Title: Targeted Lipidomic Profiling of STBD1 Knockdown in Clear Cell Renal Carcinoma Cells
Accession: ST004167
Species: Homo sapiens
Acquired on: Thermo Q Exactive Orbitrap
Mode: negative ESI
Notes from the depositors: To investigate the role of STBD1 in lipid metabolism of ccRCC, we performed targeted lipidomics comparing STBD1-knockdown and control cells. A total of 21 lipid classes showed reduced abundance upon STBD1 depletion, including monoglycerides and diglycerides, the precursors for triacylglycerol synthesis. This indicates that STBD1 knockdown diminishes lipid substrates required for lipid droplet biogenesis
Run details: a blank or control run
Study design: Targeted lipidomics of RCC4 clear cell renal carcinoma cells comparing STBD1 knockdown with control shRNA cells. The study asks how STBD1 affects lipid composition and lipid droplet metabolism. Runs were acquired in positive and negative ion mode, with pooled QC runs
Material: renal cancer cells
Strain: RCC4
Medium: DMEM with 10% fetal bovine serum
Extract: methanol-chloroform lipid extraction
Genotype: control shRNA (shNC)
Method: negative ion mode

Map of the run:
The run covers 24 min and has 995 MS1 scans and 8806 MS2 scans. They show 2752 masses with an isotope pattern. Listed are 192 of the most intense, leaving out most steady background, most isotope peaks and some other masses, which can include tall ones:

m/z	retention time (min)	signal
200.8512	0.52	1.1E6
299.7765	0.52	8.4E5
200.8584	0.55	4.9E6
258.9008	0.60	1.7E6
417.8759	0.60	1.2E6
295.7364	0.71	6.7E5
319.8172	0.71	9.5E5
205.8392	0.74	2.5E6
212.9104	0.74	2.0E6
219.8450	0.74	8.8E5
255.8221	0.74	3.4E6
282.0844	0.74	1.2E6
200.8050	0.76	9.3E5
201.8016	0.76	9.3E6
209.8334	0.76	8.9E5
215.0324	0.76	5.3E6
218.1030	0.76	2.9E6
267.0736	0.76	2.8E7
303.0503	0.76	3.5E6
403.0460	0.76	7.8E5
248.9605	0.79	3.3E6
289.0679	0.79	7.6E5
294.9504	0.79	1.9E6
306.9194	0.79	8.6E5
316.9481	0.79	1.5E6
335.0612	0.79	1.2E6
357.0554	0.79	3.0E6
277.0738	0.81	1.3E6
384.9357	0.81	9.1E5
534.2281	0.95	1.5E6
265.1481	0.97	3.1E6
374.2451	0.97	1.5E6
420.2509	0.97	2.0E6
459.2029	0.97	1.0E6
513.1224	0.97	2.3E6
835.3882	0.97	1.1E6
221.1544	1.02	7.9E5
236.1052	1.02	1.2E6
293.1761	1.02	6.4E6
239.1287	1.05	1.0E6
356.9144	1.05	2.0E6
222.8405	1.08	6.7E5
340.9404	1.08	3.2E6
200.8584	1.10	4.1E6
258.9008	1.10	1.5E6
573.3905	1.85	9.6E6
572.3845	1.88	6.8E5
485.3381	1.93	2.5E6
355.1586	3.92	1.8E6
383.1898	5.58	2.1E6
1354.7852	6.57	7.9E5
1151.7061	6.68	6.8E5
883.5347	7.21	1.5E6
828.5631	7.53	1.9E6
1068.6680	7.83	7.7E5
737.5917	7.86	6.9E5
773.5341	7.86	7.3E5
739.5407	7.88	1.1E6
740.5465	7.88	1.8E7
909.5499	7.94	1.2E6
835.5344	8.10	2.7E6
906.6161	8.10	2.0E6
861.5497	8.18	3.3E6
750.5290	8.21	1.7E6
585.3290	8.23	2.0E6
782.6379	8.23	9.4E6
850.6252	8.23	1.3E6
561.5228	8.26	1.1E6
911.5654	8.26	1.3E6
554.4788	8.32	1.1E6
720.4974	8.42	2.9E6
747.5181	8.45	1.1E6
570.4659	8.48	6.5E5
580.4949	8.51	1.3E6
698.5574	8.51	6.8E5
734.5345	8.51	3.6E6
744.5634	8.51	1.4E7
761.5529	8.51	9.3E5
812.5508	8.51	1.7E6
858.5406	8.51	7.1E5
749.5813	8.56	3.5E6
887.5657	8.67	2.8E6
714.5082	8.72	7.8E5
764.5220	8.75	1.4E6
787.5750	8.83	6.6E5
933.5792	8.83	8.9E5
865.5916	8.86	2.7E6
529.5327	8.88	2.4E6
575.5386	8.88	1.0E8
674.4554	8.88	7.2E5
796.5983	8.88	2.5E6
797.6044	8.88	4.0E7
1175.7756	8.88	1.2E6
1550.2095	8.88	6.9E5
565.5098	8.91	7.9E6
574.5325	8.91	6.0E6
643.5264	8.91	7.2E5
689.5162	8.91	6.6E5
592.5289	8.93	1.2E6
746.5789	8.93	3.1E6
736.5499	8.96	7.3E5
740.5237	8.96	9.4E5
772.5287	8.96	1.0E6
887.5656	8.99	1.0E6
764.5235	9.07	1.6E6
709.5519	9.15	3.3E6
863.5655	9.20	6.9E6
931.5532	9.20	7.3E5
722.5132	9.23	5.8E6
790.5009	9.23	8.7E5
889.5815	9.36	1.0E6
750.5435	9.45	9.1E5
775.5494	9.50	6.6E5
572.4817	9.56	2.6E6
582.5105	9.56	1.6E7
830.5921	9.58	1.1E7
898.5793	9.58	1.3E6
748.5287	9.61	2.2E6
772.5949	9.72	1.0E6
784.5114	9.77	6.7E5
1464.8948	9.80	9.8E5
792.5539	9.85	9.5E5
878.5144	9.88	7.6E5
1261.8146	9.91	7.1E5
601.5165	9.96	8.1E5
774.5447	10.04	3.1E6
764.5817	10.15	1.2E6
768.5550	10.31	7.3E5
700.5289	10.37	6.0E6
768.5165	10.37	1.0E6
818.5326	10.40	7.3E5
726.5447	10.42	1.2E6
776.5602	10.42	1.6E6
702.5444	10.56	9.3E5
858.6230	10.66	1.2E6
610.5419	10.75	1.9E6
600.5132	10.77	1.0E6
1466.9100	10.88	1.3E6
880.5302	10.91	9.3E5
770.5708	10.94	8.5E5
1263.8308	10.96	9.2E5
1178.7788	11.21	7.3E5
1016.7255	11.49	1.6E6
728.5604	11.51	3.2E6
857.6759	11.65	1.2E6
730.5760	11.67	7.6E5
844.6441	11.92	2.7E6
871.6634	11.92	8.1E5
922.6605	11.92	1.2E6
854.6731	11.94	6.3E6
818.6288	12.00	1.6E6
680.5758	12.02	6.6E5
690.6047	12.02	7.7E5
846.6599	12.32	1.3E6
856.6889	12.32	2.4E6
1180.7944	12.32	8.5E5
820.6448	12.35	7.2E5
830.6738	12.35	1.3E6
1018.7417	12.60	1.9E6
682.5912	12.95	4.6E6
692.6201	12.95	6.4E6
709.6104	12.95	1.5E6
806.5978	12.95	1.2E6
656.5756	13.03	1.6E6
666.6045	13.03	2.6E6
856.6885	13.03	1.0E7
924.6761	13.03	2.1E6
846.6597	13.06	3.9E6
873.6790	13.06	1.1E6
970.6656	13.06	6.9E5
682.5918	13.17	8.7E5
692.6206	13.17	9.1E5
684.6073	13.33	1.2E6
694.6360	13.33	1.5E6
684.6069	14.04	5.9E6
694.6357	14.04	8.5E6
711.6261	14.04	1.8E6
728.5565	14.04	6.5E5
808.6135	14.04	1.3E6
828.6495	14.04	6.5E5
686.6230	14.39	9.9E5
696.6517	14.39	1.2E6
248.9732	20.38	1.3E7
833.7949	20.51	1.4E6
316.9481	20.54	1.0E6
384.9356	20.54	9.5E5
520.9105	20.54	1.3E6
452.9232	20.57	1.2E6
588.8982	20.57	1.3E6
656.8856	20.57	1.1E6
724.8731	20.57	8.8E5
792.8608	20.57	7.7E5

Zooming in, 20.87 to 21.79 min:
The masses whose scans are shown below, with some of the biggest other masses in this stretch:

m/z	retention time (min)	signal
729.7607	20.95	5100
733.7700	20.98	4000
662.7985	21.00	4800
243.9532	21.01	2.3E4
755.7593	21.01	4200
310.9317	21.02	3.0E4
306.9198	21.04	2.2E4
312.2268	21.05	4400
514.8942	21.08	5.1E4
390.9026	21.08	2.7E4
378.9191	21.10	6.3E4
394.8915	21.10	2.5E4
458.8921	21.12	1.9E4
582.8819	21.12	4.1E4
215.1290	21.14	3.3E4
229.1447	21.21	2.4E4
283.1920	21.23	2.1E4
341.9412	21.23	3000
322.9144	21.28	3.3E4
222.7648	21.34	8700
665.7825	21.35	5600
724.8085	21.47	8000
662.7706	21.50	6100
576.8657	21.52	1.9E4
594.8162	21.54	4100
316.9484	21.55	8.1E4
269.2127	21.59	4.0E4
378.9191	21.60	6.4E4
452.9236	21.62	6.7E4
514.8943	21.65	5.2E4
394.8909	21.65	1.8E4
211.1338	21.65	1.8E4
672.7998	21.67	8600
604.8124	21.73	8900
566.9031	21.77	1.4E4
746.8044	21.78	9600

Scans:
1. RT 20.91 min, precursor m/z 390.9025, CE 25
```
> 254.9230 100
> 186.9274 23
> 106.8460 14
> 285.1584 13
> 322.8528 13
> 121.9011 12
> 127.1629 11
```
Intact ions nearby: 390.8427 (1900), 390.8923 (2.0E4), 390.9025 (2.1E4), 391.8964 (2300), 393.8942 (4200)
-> Probably not a sample metabolite as such: salt cluster ion, C2H7N2O13Na2K2-. This scan alone may not settle the call. (p = 0.95) The spectrum may be mixed.

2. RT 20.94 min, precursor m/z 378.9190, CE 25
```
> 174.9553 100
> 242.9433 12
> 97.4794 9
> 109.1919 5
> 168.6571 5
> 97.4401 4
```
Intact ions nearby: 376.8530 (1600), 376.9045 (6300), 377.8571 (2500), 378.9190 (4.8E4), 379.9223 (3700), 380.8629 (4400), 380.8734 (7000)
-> Reads as inorganic or metal-containing ion. (p = 0.80)

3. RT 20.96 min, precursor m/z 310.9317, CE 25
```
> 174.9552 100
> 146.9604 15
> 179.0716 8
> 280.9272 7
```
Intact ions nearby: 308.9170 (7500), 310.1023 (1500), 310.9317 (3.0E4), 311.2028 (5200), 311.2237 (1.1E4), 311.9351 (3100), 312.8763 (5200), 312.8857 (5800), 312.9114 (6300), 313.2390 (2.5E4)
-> Reads as inorganic or metal-containing ion. (p = 0.65)

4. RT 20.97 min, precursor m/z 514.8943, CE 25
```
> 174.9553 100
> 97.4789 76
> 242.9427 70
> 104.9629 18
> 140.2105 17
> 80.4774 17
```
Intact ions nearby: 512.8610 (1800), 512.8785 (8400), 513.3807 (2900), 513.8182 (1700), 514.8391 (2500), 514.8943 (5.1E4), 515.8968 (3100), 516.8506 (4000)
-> Reads as inorganic or metal-containing ion. This scan alone may not settle the call. (p = 0.78)

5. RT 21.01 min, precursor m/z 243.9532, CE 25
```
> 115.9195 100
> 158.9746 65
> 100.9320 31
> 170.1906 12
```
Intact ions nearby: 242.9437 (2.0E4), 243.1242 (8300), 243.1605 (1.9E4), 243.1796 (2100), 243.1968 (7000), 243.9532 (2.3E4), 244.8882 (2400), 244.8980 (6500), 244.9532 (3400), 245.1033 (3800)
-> Reads as inorganic or metal-containing ion. (p = 0.80)

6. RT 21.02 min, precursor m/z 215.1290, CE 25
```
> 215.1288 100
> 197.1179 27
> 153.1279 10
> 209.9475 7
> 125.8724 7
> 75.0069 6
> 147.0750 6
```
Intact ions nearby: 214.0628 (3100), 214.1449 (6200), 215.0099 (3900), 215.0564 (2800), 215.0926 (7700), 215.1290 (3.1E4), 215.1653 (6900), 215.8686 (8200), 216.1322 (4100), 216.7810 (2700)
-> Likely formula C11H20O4 ([M-H]-, ion C11H19O4-). This scan alone may not settle the call. (p = 0.91).
Peaks: 215.1288 C11H19O4- precursor | 197.1179 C11H17O3- (loss of H2O) | 153.1279 C10H17O- (loss of CH2O3)
Candidates for C11H20O4 [M-H]-, with the chance of each: Undecanedioic acid, O=C(O)CCCCCCCCCC(=O)O (40%) | something else (60%)

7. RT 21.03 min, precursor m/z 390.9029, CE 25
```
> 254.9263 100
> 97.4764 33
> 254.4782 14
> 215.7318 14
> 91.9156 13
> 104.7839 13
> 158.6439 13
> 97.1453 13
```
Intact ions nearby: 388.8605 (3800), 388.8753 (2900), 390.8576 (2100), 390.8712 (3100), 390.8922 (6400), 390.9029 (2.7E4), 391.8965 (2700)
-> Probably not a sample metabolite as such: salt cluster ion, C2H7N2O13Na2K2-. This scan alone may not settle the call. (p = 0.95)

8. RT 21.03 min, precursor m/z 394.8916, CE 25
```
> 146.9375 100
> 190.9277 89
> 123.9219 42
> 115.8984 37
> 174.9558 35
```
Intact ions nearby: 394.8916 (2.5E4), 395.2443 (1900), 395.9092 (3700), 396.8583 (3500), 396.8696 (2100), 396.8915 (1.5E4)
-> Reads as inorganic or metal-containing ion. (p = 0.65)

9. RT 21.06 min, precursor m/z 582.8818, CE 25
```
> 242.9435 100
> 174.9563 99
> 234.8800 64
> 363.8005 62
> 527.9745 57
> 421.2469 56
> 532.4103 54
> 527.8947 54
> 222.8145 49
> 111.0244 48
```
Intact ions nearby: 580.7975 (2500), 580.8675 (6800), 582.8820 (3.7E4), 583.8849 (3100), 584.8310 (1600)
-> Reads as inorganic or metal-containing ion. (p = 0.65)

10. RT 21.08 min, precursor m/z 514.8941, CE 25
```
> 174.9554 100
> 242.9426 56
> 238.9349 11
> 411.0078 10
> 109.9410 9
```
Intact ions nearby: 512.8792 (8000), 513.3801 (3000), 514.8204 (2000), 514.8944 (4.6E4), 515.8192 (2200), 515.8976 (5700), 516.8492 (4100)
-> Reads as inorganic or metal-containing ion. (p = 0.65)

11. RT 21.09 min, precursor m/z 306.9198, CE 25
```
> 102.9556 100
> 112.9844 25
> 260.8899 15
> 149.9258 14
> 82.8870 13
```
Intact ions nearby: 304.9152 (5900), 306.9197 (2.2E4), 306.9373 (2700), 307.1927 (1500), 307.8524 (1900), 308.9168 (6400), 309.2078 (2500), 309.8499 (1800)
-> Reads as inorganic or metal-containing ion. (p = 0.80)

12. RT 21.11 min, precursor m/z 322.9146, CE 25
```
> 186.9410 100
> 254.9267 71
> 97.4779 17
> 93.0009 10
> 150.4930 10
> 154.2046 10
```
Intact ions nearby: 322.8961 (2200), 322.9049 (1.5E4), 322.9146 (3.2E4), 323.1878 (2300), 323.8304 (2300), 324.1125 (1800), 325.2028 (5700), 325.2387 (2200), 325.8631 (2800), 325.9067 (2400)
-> Probably not a sample metabolite as such: salt cluster ion, C2H6O7F3Na2K2-. This scan alone may not settle the call. (p = 0.95)

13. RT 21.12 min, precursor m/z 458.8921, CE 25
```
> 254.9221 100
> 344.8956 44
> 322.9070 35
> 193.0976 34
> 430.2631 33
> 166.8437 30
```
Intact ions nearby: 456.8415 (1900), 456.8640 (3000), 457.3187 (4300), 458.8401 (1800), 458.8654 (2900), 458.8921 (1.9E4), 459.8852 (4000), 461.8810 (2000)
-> Reads as inorganic or metal-containing ion. (p = 0.80)

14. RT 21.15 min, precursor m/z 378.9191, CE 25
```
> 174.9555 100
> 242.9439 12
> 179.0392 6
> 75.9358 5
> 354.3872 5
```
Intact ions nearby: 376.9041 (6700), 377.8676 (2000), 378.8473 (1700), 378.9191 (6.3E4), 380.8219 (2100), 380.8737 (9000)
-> Reads as inorganic or metal-containing ion. (p = 0.65)

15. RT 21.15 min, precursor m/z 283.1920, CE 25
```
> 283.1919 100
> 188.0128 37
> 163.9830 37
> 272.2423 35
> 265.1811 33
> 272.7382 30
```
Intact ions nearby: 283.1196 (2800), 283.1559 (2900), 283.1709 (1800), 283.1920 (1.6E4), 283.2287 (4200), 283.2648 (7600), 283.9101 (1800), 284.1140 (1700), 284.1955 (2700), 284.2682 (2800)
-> Best ion formula, uncertain: C16H27O4-. This scan alone may not settle the call. The spectrum may be mixed.

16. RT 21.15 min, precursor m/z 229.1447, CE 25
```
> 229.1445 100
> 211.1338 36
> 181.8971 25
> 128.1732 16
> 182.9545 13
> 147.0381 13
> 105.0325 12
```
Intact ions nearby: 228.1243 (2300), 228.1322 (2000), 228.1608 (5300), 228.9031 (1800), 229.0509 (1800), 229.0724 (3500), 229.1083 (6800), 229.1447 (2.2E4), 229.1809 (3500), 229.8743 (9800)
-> Ion formula C12H21O4-; adduct and structure open. This scan alone may not settle the call.

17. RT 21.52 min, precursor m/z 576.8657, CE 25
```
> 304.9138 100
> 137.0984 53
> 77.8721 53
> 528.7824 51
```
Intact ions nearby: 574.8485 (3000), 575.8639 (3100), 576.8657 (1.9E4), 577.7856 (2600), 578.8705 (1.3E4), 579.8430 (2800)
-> Reads as inorganic or metal-containing ion. (p = 0.65)

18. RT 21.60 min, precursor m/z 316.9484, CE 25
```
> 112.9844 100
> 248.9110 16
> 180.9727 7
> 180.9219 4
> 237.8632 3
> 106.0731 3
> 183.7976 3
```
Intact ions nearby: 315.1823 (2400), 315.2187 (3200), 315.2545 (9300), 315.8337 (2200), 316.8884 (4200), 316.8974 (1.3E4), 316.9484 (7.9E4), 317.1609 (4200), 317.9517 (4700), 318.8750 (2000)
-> Reads as inorganic or metal-containing ion. (p = 0.80)

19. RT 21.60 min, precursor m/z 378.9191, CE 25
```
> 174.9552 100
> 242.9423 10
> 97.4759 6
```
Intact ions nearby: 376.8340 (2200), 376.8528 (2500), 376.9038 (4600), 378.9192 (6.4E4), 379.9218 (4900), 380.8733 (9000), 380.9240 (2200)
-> Reads as inorganic or metal-containing ion. (p = 0.80)

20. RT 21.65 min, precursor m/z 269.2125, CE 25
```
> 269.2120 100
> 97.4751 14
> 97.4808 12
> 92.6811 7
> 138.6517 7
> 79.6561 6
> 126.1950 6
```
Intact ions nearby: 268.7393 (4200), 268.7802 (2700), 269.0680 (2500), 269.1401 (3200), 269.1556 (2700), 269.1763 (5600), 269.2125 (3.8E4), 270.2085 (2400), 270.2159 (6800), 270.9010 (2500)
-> Ion formula C16H29O3-; adduct and structure open. This scan alone may not settle the call.

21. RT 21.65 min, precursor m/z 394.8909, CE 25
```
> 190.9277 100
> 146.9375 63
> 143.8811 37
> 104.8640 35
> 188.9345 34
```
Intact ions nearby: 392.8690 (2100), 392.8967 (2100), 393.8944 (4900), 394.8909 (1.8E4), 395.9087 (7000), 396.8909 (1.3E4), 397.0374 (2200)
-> Reads as inorganic or metal-containing ion. (p = 0.65)

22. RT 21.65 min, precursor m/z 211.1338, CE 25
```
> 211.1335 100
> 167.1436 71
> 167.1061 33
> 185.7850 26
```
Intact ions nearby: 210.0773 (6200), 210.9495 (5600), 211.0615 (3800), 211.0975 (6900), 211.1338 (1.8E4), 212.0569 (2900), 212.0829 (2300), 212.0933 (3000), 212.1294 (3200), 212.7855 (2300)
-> Likely formula C12H20O3 ([M-H]-, ion C12H19O3-). (p = 0.90).
Peaks: 211.1335 C12H19O3- precursor | 167.1436 C11H19O- (loss of CO2)

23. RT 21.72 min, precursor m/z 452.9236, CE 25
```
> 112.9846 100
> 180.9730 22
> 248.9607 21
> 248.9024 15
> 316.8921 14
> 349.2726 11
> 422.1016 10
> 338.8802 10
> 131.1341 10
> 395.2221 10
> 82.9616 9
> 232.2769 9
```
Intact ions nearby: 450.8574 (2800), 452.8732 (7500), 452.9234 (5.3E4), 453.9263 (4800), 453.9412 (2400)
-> Reads as inorganic or metal-containing ion. (p = 0.80)

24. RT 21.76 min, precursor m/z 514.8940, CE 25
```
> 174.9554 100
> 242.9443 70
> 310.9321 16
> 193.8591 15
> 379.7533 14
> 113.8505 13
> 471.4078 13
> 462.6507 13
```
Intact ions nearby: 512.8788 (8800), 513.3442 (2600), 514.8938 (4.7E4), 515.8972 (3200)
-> Reads as inorganic or metal-containing ion. (p = 0.80)

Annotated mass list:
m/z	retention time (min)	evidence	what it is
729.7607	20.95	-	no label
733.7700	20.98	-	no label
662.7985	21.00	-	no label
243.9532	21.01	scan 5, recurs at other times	probably an inorganic or metal-containing ion (perhaps background, or a peak's tail)
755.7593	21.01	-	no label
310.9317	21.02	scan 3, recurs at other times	probably an inorganic or metal-containing ion (perhaps background, or a peak's tail)
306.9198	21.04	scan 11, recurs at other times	probably an inorganic or metal-containing ion (perhaps background, or a peak's tail)
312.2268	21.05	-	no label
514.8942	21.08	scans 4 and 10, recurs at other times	probably an inorganic or metal-containing ion (perhaps background, or a peak's tail)
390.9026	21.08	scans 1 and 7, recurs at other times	probably a salt cluster ion (perhaps background, or a peak's tail)
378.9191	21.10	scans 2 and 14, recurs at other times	probably an inorganic or metal-containing ion (perhaps background, or a peak's tail)
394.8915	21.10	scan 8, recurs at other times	probably an inorganic or metal-containing ion (perhaps background, or a peak's tail)
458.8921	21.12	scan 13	probably an inorganic or metal-containing ion
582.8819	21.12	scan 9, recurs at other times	probably an inorganic or metal-containing ion (perhaps background, or a peak's tail)
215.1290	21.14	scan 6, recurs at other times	probably C11H20O4 [M-H]- (perhaps background, or a peak's tail)
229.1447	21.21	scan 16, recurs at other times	probably C12H21O4- (perhaps background, or a peak's tail)
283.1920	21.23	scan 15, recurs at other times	tentatively C16H27O4- (the spectrum may be mixed) (perhaps background, or a peak's tail)
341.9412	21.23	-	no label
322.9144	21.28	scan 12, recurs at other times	probably a salt cluster ion (perhaps background, or a peak's tail)
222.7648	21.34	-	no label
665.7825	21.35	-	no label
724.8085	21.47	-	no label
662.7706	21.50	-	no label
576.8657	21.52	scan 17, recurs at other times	probably an inorganic or metal-containing ion (perhaps background, or a peak's tail)
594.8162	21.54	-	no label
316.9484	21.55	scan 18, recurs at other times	probably an inorganic or metal-containing ion (perhaps background, or a peak's tail)
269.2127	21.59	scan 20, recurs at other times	probably C16H29O3- (perhaps background, or a peak's tail)
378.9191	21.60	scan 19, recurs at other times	probably an inorganic or metal-containing ion (perhaps background, or a peak's tail)
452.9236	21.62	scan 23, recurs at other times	probably an inorganic or metal-containing ion (perhaps background, or a peak's tail)
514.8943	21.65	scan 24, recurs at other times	probably an inorganic or metal-containing ion (perhaps background, or a peak's tail)
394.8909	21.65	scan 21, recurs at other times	probably an inorganic or metal-containing ion (perhaps background, or a peak's tail)
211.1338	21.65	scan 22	probably C12H20O3 [M-H]-
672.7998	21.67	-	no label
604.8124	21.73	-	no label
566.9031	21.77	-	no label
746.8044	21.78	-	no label